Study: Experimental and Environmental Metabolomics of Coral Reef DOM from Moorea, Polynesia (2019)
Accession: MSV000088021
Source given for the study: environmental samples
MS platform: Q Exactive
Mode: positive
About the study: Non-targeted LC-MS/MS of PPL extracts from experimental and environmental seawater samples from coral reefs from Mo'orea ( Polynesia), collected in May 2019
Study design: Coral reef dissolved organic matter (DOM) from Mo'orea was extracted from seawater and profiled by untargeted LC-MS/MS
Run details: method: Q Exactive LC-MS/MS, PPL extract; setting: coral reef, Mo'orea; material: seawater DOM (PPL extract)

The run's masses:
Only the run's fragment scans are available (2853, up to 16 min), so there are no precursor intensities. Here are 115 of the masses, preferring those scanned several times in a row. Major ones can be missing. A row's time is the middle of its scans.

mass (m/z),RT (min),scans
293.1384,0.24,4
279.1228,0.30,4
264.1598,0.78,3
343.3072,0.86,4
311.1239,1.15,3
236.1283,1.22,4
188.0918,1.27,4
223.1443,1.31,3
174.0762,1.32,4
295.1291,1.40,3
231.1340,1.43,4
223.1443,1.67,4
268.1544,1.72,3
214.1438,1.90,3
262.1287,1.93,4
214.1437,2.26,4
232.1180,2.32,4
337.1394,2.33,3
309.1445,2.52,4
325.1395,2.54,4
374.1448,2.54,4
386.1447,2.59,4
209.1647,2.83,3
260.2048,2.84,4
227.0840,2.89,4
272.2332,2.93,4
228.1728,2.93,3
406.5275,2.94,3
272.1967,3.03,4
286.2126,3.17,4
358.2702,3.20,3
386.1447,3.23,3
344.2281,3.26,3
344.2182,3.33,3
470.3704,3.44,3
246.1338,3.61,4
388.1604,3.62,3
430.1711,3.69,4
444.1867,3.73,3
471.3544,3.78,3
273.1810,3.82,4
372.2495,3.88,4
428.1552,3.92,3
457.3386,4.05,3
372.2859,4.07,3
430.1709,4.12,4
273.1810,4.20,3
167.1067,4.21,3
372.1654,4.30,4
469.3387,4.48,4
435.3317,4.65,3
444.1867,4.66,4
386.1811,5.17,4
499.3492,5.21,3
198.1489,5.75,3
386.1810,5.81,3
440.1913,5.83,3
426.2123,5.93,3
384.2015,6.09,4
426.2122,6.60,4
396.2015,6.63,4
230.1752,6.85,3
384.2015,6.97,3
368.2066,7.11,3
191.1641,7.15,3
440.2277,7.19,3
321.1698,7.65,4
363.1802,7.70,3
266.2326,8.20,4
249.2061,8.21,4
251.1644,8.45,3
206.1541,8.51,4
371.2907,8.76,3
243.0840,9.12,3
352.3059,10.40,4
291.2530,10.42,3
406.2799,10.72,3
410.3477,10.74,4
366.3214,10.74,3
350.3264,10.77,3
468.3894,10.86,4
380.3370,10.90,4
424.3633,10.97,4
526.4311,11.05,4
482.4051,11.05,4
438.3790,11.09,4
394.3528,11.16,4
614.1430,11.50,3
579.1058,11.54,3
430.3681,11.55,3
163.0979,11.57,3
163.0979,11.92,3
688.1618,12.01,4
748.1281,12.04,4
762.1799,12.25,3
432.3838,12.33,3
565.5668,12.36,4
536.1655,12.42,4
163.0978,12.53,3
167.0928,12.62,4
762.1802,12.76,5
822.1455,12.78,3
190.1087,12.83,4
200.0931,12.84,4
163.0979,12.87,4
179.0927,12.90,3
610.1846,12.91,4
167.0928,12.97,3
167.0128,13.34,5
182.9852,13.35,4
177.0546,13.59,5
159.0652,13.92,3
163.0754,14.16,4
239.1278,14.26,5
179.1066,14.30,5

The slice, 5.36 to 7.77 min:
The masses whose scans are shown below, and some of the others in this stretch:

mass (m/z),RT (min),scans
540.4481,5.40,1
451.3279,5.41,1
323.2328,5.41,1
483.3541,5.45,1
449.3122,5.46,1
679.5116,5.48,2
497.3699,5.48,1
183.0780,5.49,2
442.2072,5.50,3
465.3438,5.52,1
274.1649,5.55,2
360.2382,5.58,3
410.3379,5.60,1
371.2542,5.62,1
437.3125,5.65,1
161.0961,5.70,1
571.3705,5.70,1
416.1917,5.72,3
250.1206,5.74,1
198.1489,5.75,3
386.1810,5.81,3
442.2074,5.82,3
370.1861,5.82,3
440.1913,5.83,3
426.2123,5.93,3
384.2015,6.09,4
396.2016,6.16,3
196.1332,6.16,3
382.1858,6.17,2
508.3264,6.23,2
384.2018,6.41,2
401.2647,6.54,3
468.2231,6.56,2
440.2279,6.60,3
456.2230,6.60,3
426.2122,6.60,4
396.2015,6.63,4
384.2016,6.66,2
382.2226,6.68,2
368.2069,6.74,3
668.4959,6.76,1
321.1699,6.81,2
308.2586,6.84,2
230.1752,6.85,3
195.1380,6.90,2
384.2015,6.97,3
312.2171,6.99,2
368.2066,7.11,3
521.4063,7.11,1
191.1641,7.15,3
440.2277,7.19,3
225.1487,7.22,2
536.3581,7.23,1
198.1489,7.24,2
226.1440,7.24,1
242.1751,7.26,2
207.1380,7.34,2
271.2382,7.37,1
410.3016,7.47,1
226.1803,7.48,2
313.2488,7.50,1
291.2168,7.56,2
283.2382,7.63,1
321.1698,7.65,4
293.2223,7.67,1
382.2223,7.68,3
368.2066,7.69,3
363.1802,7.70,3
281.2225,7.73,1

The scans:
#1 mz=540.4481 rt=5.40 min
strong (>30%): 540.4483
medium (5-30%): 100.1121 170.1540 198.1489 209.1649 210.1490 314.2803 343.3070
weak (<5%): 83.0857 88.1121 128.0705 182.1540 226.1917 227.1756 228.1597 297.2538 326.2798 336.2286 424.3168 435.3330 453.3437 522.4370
Likely formula C29H57N5O4 ([M+H]+, ion C29H58N5O4+).
Peak formulas, by exact mass:
83.0857 C6H11+
88.1121 C5H14N+
100.1121 C6H14N+
128.0705 C6H10NO2+
170.1540 C10H20NO+
182.1540 C11H20NO+
198.1489 C11H20NO2+
209.1649 C12H21N2O+
210.1490 C12H20NO2+
226.1917 C12H24N3O+
227.1756 C12H23N2O2+
228.1597 C12H22NO3+
297.2538 C17H33N2O2+
314.2803 C17H36N3O2+
326.2798 C18H36N3O2+
343.3070 C18H39N4O2+
424.3168 C23H42N3O4+
453.3437 C24H45N4O4+
522.4370 C29H56N5O3+
540.4483 precursor

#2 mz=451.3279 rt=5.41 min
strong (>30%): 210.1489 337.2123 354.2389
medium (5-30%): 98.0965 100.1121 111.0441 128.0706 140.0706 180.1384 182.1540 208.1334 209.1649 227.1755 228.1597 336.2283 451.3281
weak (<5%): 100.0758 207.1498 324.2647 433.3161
Ion formula C24H43N4O4+; adduct and structure open. Class: Lactams.
Peak formulas, by exact mass:
98.0965 C6H12N+
100.1121 C6H14N+
111.0441 C6H7O2+
128.0706 C6H10NO2+
140.0706 C7H10NO2+
180.1384 C11H18NO+
182.1540 C11H20NO+
208.1334 C12H18NO2+
209.1649 C12H21N2O+
210.1489 C12H20NO2+
227.1755 C12H23N2O2+
228.1597 C12H22NO3+
336.2283 C18H30N3O3+
337.2123 C18H29N2O4+
354.2389 C18H32N3O4+
451.3281 precursor

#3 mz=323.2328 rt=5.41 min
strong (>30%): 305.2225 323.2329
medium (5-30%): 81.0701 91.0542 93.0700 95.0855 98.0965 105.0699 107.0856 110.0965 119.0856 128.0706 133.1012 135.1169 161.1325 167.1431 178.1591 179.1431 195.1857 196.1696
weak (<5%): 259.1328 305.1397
Ion formula C18H31N2O3+; adduct and structure open.
Peak formulas, by exact mass:
81.0701 C6H9+
91.0542 C7H7+
93.0700 C7H9+
95.0855 C7H11+
98.0965 C6H12N+
105.0699 C8H9+
107.0856 C8H11+
110.0965 C7H12N+
119.0856 C9H11+
128.0706 C6H10NO2+
133.1012 C10H13+
135.1169 C10H15+
161.1325 C12H17+
167.1431 C11H19O+
178.1591 C12H20N+
179.1431 C12H19O+
195.1857 C12H23N2+
196.1696 C12H22NO+
305.2225 C18H29N2O2+
323.2329 precursor

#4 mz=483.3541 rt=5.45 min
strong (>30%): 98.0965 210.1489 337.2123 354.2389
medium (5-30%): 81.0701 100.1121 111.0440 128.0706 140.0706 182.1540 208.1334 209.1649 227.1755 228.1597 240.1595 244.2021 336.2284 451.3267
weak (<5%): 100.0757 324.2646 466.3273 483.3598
Likely formula C25H46N4O5 ([M+H]+, ion C25H47N4O5+).
Peak formulas, by exact mass:
81.0701 C6H9+
98.0965 C6H12N+
100.0757 C5H10NO+
100.1121 C6H14N+
111.0440 C6H7O2+
128.0706 C6H10NO2+
140.0706 C7H10NO2+
182.1540 C11H20NO+
208.1334 C12H18NO2+
209.1649 C12H21N2O+
210.1489 C12H20NO2+
227.1755 C12H23N2O2+
228.1597 C12H22NO3+
240.1595 C13H22NO3+
244.2021 C12H26N3O2+
324.2646 C18H34N3O2+
336.2284 C18H30N3O3+
337.2123 C18H29N2O4+
354.2389 C18H32N3O4+
483.3598 precursor

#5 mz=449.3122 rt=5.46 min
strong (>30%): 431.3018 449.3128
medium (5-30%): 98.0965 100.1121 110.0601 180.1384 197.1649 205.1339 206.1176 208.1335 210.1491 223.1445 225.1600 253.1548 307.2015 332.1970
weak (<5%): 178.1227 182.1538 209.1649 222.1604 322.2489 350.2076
Ion formula C24H41N4O4+; adduct and structure open.
Peak formulas, by exact mass:
98.0965 C6H12N+
100.1121 C6H14N+
110.0601 C6H8NO+
178.1227 C11H16NO+
180.1384 C11H18NO+
182.1538 C11H20NO+
197.1649 C11H21N2O+
205.1339 C12H17N2O+
206.1176 C12H16NO2+
208.1335 C12H18NO2+
209.1649 C12H21N2O+
210.1491 C12H20NO2+
222.1604 C12H20N3O+
223.1445 C12H19N2O2+
225.1600 C12H21N2O2+
253.1548 C13H21N2O3+
307.2015 C17H27N2O3+
322.2489 C18H32N3O2+
332.1970 C18H26N3O3+
350.2076 C18H28N3O4+
431.3018 C24H39N4O3+
449.3128 precursor

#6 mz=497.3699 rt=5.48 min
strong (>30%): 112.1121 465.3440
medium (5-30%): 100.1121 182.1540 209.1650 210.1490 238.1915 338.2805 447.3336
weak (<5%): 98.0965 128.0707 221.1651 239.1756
Tentative composition C26H49N4O5+.
Peak formulas, by exact mass:
98.0965 C6H12N+
100.1121 C6H14N+
112.1121 C7H14N+
128.0707 C6H10NO2+
182.1540 C11H20NO+
209.1650 C12H21N2O+
210.1490 C12H20NO2+
238.1915 C13H24N3O+
338.2805 C19H36N3O2+
447.3336 C25H43N4O3+
465.3440 C25H45N4O4+

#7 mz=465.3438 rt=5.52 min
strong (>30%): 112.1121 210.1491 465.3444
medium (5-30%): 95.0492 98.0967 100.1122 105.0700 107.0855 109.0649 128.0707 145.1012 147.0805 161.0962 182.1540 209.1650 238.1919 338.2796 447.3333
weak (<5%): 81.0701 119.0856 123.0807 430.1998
Appears at about the same time as scan 4, and the two masses fit one molecule, C25H46N4O5, as [M+H]+ there and [M+H-H2O]+ here. That would make the ion C25H45N4O4+.
Peak formulas, by exact mass:
81.0701 C6H9+
95.0492 C6H7O+
98.0967 C6H12N+
100.1122 C6H14N+
105.0700 C8H9+
107.0855 C8H11+
109.0649 C7H9O+
112.1121 C7H14N+
119.0856 C9H11+
123.0807 C8H11O+
128.0707 C6H10NO2+
145.1012 C11H13+
147.0805 C10H11O+
161.0962 C11H13O+
182.1540 C11H20NO+
209.1650 C12H21N2O+
210.1491 C12H20NO2+
238.1919 C13H24N3O+
338.2796 C19H36N3O2+
447.3333 C25H43N4O3+
465.3444 precursor

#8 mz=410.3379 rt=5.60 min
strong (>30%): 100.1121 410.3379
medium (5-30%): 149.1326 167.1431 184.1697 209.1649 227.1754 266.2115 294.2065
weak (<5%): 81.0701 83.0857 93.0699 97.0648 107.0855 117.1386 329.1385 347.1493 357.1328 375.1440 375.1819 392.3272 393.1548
Tentative composition C23H44N3O3+.
Peak formulas, by exact mass:
81.0701 C6H9+
83.0857 C6H11+
93.0699 C7H9+
97.0648 C6H9O+
100.1121 C6H14N+
107.0855 C8H11+
117.1386 C6H17N2+
149.1326 C11H17+
167.1431 C11H19O+
184.1697 C11H22NO+
209.1649 C12H21N2O+
227.1754 C12H23N2O2+
266.2115 C16H28NO2+
294.2065 C17H28NO3+
392.3272 C23H42N3O2+
410.3379 precursor

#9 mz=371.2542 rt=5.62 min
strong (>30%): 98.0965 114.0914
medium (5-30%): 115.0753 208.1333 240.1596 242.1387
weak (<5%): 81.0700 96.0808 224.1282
Likely formula C19H34N2O5 ([M+H]+, ion C19H35N2O5+). Class: Fatty Acyls.
Peak formulas, by exact mass:
98.0965 C6H12N+
114.0914 C6H12NO+
115.0753 C6H11O2+
208.1333 C12H18NO2+
224.1282 C12H18NO3+
240.1596 C13H22NO3+
242.1387 C12H20NO4+

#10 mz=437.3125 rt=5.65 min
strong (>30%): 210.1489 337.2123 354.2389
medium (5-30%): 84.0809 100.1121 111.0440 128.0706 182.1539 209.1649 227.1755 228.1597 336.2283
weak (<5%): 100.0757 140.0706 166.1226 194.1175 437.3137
Ion formula C23H41N4O4+; adduct and structure open.
Peak formulas, by exact mass:
84.0809 C5H10N+
100.1121 C6H14N+
111.0440 C6H7O2+
128.0706 C6H10NO2+
140.0706 C7H10NO2+
182.1539 C11H20NO+
194.1175 C11H16NO2+
209.1649 C12H21N2O+
210.1489 C12H20NO2+
227.1755 C12H23N2O2+
228.1597 C12H22NO3+
336.2283 C18H30N3O3+
337.2123 C18H29N2O4+
354.2389 C18H32N3O4+
437.3137 precursor

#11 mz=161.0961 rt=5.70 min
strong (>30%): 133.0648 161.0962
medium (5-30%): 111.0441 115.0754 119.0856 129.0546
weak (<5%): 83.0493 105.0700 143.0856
Ion formula C11H13O+; adduct and structure open.
Peak formulas, by exact mass:
119.0856 C9H11+
133.0648 C9H9O+
161.0962 precursor

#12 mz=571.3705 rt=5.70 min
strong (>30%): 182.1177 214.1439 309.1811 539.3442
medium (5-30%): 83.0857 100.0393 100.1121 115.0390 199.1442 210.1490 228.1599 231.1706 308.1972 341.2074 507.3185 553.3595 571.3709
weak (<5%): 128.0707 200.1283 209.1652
Likely formula C28H50N4O8 ([M+H]+, ion C28H51N4O8+). Class: Fatty Acyls.
Peak formulas, by exact mass:
83.0857 C6H11+
100.0393 C4H6NO2+
100.1121 C6H14N+
115.0390 C5H7O3+
128.0707 C6H10NO2+
182.1177 C10H16NO2+
199.1442 C10H19N2O2+
210.1490 C12H20NO2+
214.1439 C11H20NO3+
228.1599 C12H22NO3+
231.1706 C11H23N2O3+
308.1972 C16H26N3O3+
309.1811 C16H25N2O4+
341.2074 C17H29N2O5+
507.3185 C26H43N4O6+
539.3442 C27H47N4O7+
553.3595 C28H49N4O7+
571.3709 precursor
Chance of each structure for C28H50N4O8 [M+H]+:
0.15 COC(=O)CCC(=O)NCCCCCCNC(=O)CCCCC(=O)NCCCCCCNC(=O)CCC(=O)OC (in silico)
0.85 not listed

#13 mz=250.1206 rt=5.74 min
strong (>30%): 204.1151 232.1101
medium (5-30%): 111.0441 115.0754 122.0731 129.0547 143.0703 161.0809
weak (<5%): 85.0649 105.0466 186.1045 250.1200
Likely formula C11H20ClNO3 ([M+H]+, ion C11H21ClNO3+). Class: Fatty Acyls.
Peak formulas, by exact mass:
105.0466 C5H10Cl+
111.0441 C6H7O2+
115.0754 C6H11O2+
122.0731 C5H13ClN+
129.0547 C6H9O3+
143.0703 C7H11O3+
204.1151 C10H19ClNO+
232.1101 C11H19ClNO2+
250.1200 precursor
Chance of each structure for C11H20ClNO3 [M+H]+:
0.21 O=C(O)CCCCC(=O)NCCCCCCl (in silico)
0.79 not listed

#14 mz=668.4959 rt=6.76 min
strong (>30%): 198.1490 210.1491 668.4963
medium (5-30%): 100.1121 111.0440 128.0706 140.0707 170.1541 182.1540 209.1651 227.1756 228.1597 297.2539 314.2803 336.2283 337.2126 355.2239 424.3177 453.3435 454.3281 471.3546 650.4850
Likely formula C35H65N5O7 ([M+H]+, ion C35H66N5O7+). Class: Fatty Acyls.
Peak formulas, by exact mass:
100.1121 C6H14N+
111.0440 C6H7O2+
128.0706 C6H10NO2+
140.0707 C7H10NO2+
170.1541 C10H20NO+
182.1540 C11H20NO+
198.1490 C11H20NO2+
209.1651 C12H21N2O+
210.1491 C12H20NO2+
227.1756 C12H23N2O2+
228.1597 C12H22NO3+
297.2539 C17H33N2O2+
314.2803 C17H36N3O2+
336.2283 C18H30N3O3+
337.2126 C18H29N2O4+
355.2239 C18H31N2O5+
424.3177 C23H42N3O4+
453.3435 C24H45N4O4+
454.3281 C24H44N3O5+
471.3546 C24H47N4O5+
650.4850 C35H64N5O6+
668.4963 precursor

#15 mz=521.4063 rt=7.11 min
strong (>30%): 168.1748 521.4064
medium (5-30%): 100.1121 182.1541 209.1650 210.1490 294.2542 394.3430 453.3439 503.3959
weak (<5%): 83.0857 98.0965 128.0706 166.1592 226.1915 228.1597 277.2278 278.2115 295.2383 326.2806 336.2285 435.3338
Likely formula C29H52N4O4 ([M+H]+, ion C29H53N4O4+).
Peak formulas, by exact mass:
83.0857 C6H11+
98.0965 C6H12N+
100.1121 C6H14N+
128.0706 C6H10NO2+
166.1592 C11H20N+
168.1748 C11H22N+
182.1541 C11H20NO+
209.1650 C12H21N2O+
210.1490 C12H20NO2+
226.1915 C12H24N3O+
228.1597 C12H22NO3+
277.2278 C17H29N2O+
278.2115 C17H28NO2+
294.2542 C17H32N3O+
295.2383 C17H31N2O2+
326.2806 C18H36N3O2+
336.2285 C18H30N3O3+
394.3430 C23H44N3O2+
435.3338 C24H43N4O3+
453.3439 C24H45N4O4+
503.3959 C29H51N4O3+
521.4064 precursor

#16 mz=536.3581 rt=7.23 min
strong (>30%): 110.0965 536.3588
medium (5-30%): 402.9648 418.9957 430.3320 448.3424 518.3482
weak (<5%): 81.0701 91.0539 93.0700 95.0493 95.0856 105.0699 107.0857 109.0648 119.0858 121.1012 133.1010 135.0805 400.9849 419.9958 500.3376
Likely formula C30H49NO7 ([M+H]+, ion C30H50NO7+).
Peak formulas, by exact mass:
81.0701 C6H9+
93.0700 C7H9+
95.0856 C7H11+
107.0857 C8H11+
109.0648 C7H9O+
110.0965 C7H12N+
135.0805 C9H11O+
430.3320 C27H44NO3+
448.3424 C27H46NO4+
500.3376 C30H46NO5+
518.3482 C30H48NO6+
536.3588 precursor

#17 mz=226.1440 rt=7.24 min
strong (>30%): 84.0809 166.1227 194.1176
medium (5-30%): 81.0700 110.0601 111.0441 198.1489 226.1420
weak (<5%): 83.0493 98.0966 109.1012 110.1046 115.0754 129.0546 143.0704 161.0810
Likely formula C12H19NO3 ([M+H]+, ion C12H20NO3+).
Peak formulas, by exact mass:
81.0700 C6H9+
84.0809 C5H10N+
110.0601 C6H8NO+
111.0441 C6H7O2+
129.0546 C6H9O3+
166.1227 C10H16NO+
194.1176 C11H16NO2+
198.1489 C11H20NO2+
226.1420 precursor

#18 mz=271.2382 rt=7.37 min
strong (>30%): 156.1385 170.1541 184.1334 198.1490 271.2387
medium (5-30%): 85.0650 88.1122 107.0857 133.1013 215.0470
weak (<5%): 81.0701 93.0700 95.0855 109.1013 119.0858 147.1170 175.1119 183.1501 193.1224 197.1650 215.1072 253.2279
Likely formula C15H30N2O2 ([M+H]+, ion C15H31N2O2+).
Peak formulas, by exact mass:
81.0701 C6H9+
85.0650 C5H9O+
88.1122 C5H14N+
95.0855 C7H11+
107.0857 C8H11+
119.0858 C9H11+
133.1013 C10H13+
156.1385 C9H18NO+
170.1541 C10H20NO+
184.1334 C10H18NO2+
197.1650 C11H21N2O+
198.1490 C11H20NO2+
253.2279 C15H29N2O+
271.2387 precursor

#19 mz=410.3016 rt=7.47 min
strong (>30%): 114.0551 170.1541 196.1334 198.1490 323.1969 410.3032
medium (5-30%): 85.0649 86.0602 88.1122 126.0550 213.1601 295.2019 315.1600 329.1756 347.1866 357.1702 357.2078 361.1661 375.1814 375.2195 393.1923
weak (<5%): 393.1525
Likely formula C22H39N3O4 ([M+H]+, ion C22H40N3O4+).
Peak formulas, by exact mass:
85.0649 C5H9O+
86.0602 C4H8NO+
88.1122 C5H14N+
114.0551 C5H8NO2+
126.0550 C6H8NO2+
170.1541 C10H20NO+
196.1334 C11H18NO2+
198.1490 C11H20NO2+
213.1601 C11H21N2O2+
295.2019 C16H27N2O3+
323.1969 C17H27N2O4+
410.3032 precursor

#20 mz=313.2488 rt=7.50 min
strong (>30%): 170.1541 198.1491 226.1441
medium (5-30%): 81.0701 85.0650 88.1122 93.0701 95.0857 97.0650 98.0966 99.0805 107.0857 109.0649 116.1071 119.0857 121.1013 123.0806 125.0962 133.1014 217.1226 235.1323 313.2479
Likely formula C17H32N2O3 ([M+H]+, ion C17H33N2O3+).
Peak formulas, by exact mass:
81.0701 C6H9+
85.0650 C5H9O+
88.1122 C5H14N+
93.0701 C7H9+
95.0857 C7H11+
97.0650 C6H9O+
98.0966 C6H12N+
99.0805 C6H11O+
107.0857 C8H11+
109.0649 C7H9O+
116.1071 C6H14NO+
119.0857 C9H11+
121.1013 C9H13+
123.0806 C8H11O+
125.0962 C8H13O+
133.1014 C10H13+
170.1541 C10H20NO+
198.1491 C11H20NO2+
226.1441 C12H20NO3+
313.2479 precursor
Chance of each structure for C17H32N2O3 [M+H]+:
0.11 CCCCCNC(=O)CCCCC(=O)NCCCCCC=O (in silico)
0.89 not listed

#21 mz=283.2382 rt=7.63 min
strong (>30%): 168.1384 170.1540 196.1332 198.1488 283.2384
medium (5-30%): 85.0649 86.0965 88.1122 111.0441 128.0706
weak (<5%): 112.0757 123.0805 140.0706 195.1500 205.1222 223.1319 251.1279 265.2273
Ion formula C16H31N2O2+; adduct and structure open.
Peak formulas, by exact mass:
85.0649 C5H9O+
86.0965 C5H12N+
88.1122 C5H14N+
111.0441 C6H7O2+
112.0757 C6H10NO+
123.0805 C8H11O+
128.0706 C6H10NO2+
140.0706 C7H10NO2+
168.1384 C10H18NO+
170.1540 C10H20NO+
196.1332 C11H18NO2+
198.1488 C11H20NO2+
265.2273 C16H29N2O+
283.2384 precursor

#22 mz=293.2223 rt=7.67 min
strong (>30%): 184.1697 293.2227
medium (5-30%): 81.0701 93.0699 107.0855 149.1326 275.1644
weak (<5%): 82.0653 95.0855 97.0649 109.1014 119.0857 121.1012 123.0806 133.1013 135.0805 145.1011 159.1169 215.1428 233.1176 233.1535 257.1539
Ion formula C17H29N2O2+; adduct and structure open.
Peak formulas, by exact mass:
81.0701 C6H9+
82.0653 C5H8N+
93.0699 C7H9+
95.0855 C7H11+
107.0855 C8H11+
121.1012 C9H13+
145.1011 C11H13+
149.1326 C11H17+
184.1697 C11H22NO+
293.2227 precursor

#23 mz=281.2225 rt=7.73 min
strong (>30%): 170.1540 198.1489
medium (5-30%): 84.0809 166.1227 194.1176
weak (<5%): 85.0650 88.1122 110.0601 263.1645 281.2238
Ion formula C16H29N2O2+; adduct and structure open.
Peak formulas, by exact mass:
84.0809 C5H10N+
88.1122 C5H14N+
110.0601 C6H8NO+
166.1227 C10H16NO+
170.1540 C10H20NO+
194.1176 C11H16NO2+
198.1489 C11H20NO2+
281.2238 precursor

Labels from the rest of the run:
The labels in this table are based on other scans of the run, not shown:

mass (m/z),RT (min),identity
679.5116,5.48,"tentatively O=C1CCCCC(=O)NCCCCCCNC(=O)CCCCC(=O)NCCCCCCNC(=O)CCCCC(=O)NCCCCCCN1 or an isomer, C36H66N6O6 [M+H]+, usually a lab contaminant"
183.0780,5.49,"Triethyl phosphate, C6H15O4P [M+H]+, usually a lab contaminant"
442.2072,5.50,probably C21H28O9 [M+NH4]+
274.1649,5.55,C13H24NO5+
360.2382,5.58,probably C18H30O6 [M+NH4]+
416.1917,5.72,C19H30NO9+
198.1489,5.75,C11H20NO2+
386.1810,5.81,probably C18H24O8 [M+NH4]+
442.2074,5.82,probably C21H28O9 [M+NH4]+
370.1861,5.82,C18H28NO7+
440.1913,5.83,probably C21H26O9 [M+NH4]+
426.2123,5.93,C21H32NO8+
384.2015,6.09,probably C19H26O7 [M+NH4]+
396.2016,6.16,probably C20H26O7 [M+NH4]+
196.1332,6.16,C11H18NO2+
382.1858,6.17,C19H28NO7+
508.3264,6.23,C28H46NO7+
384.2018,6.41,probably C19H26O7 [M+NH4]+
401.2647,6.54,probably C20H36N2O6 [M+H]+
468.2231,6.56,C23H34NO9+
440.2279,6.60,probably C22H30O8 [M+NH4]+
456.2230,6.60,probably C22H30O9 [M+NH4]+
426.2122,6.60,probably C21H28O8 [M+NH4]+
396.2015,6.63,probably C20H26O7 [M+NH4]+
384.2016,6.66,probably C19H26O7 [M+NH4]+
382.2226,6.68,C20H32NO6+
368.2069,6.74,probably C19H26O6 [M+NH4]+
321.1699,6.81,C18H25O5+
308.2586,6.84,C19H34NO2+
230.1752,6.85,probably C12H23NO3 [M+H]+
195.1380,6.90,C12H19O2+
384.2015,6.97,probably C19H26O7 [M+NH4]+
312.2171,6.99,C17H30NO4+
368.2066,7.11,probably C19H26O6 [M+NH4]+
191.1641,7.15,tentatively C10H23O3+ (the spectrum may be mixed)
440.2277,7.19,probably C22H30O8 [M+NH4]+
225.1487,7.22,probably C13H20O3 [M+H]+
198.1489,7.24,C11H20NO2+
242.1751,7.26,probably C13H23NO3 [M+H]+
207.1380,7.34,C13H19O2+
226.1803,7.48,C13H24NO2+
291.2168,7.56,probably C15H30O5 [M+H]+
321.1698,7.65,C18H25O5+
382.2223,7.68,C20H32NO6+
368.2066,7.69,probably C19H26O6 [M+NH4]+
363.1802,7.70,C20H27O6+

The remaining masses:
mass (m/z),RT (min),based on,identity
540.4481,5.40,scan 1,probably C29H57N5O4 [M+H]+
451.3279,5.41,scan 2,C24H43N4O4+
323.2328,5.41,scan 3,C18H31N2O3+
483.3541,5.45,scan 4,probably C25H46N4O5 [M+H]+
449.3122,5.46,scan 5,C24H41N4O4+
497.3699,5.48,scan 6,tentatively C26H49N4O5+
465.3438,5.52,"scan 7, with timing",probably [M+H-H2O]+ of the molecule that gives 483.3541 (C25H46N4O5)
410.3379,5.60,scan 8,tentatively C23H44N3O3+
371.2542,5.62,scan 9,probably C19H34N2O5 [M+H]+
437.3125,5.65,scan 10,C23H41N4O4+
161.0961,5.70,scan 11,C11H13O+
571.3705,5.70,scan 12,probably C28H50N4O8 [M+H]+
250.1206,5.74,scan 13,probably C11H20ClNO3 [M+H]+
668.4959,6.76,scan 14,probably C35H65N5O7 [M+H]+
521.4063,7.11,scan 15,probably C29H52N4O4 [M+H]+
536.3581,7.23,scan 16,probably C30H49NO7 [M+H]+
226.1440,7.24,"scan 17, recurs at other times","probably C12H19NO3 [M+H]+ (perhaps background, or a peak's tail)"
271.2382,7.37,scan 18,probably C15H30N2O2 [M+H]+
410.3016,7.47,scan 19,probably C22H39N3O4 [M+H]+
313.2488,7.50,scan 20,probably C17H32N2O3 [M+H]+
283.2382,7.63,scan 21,C16H31N2O2+
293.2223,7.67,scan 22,C17H29N2O2+
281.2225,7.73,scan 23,C16H29N2O2+

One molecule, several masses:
- At 5.45 min, 2 masses probably come from one molecule, C25H46N4O5: 483.3541 [M+H]+ and 465.3438 [M+H-H2O]+.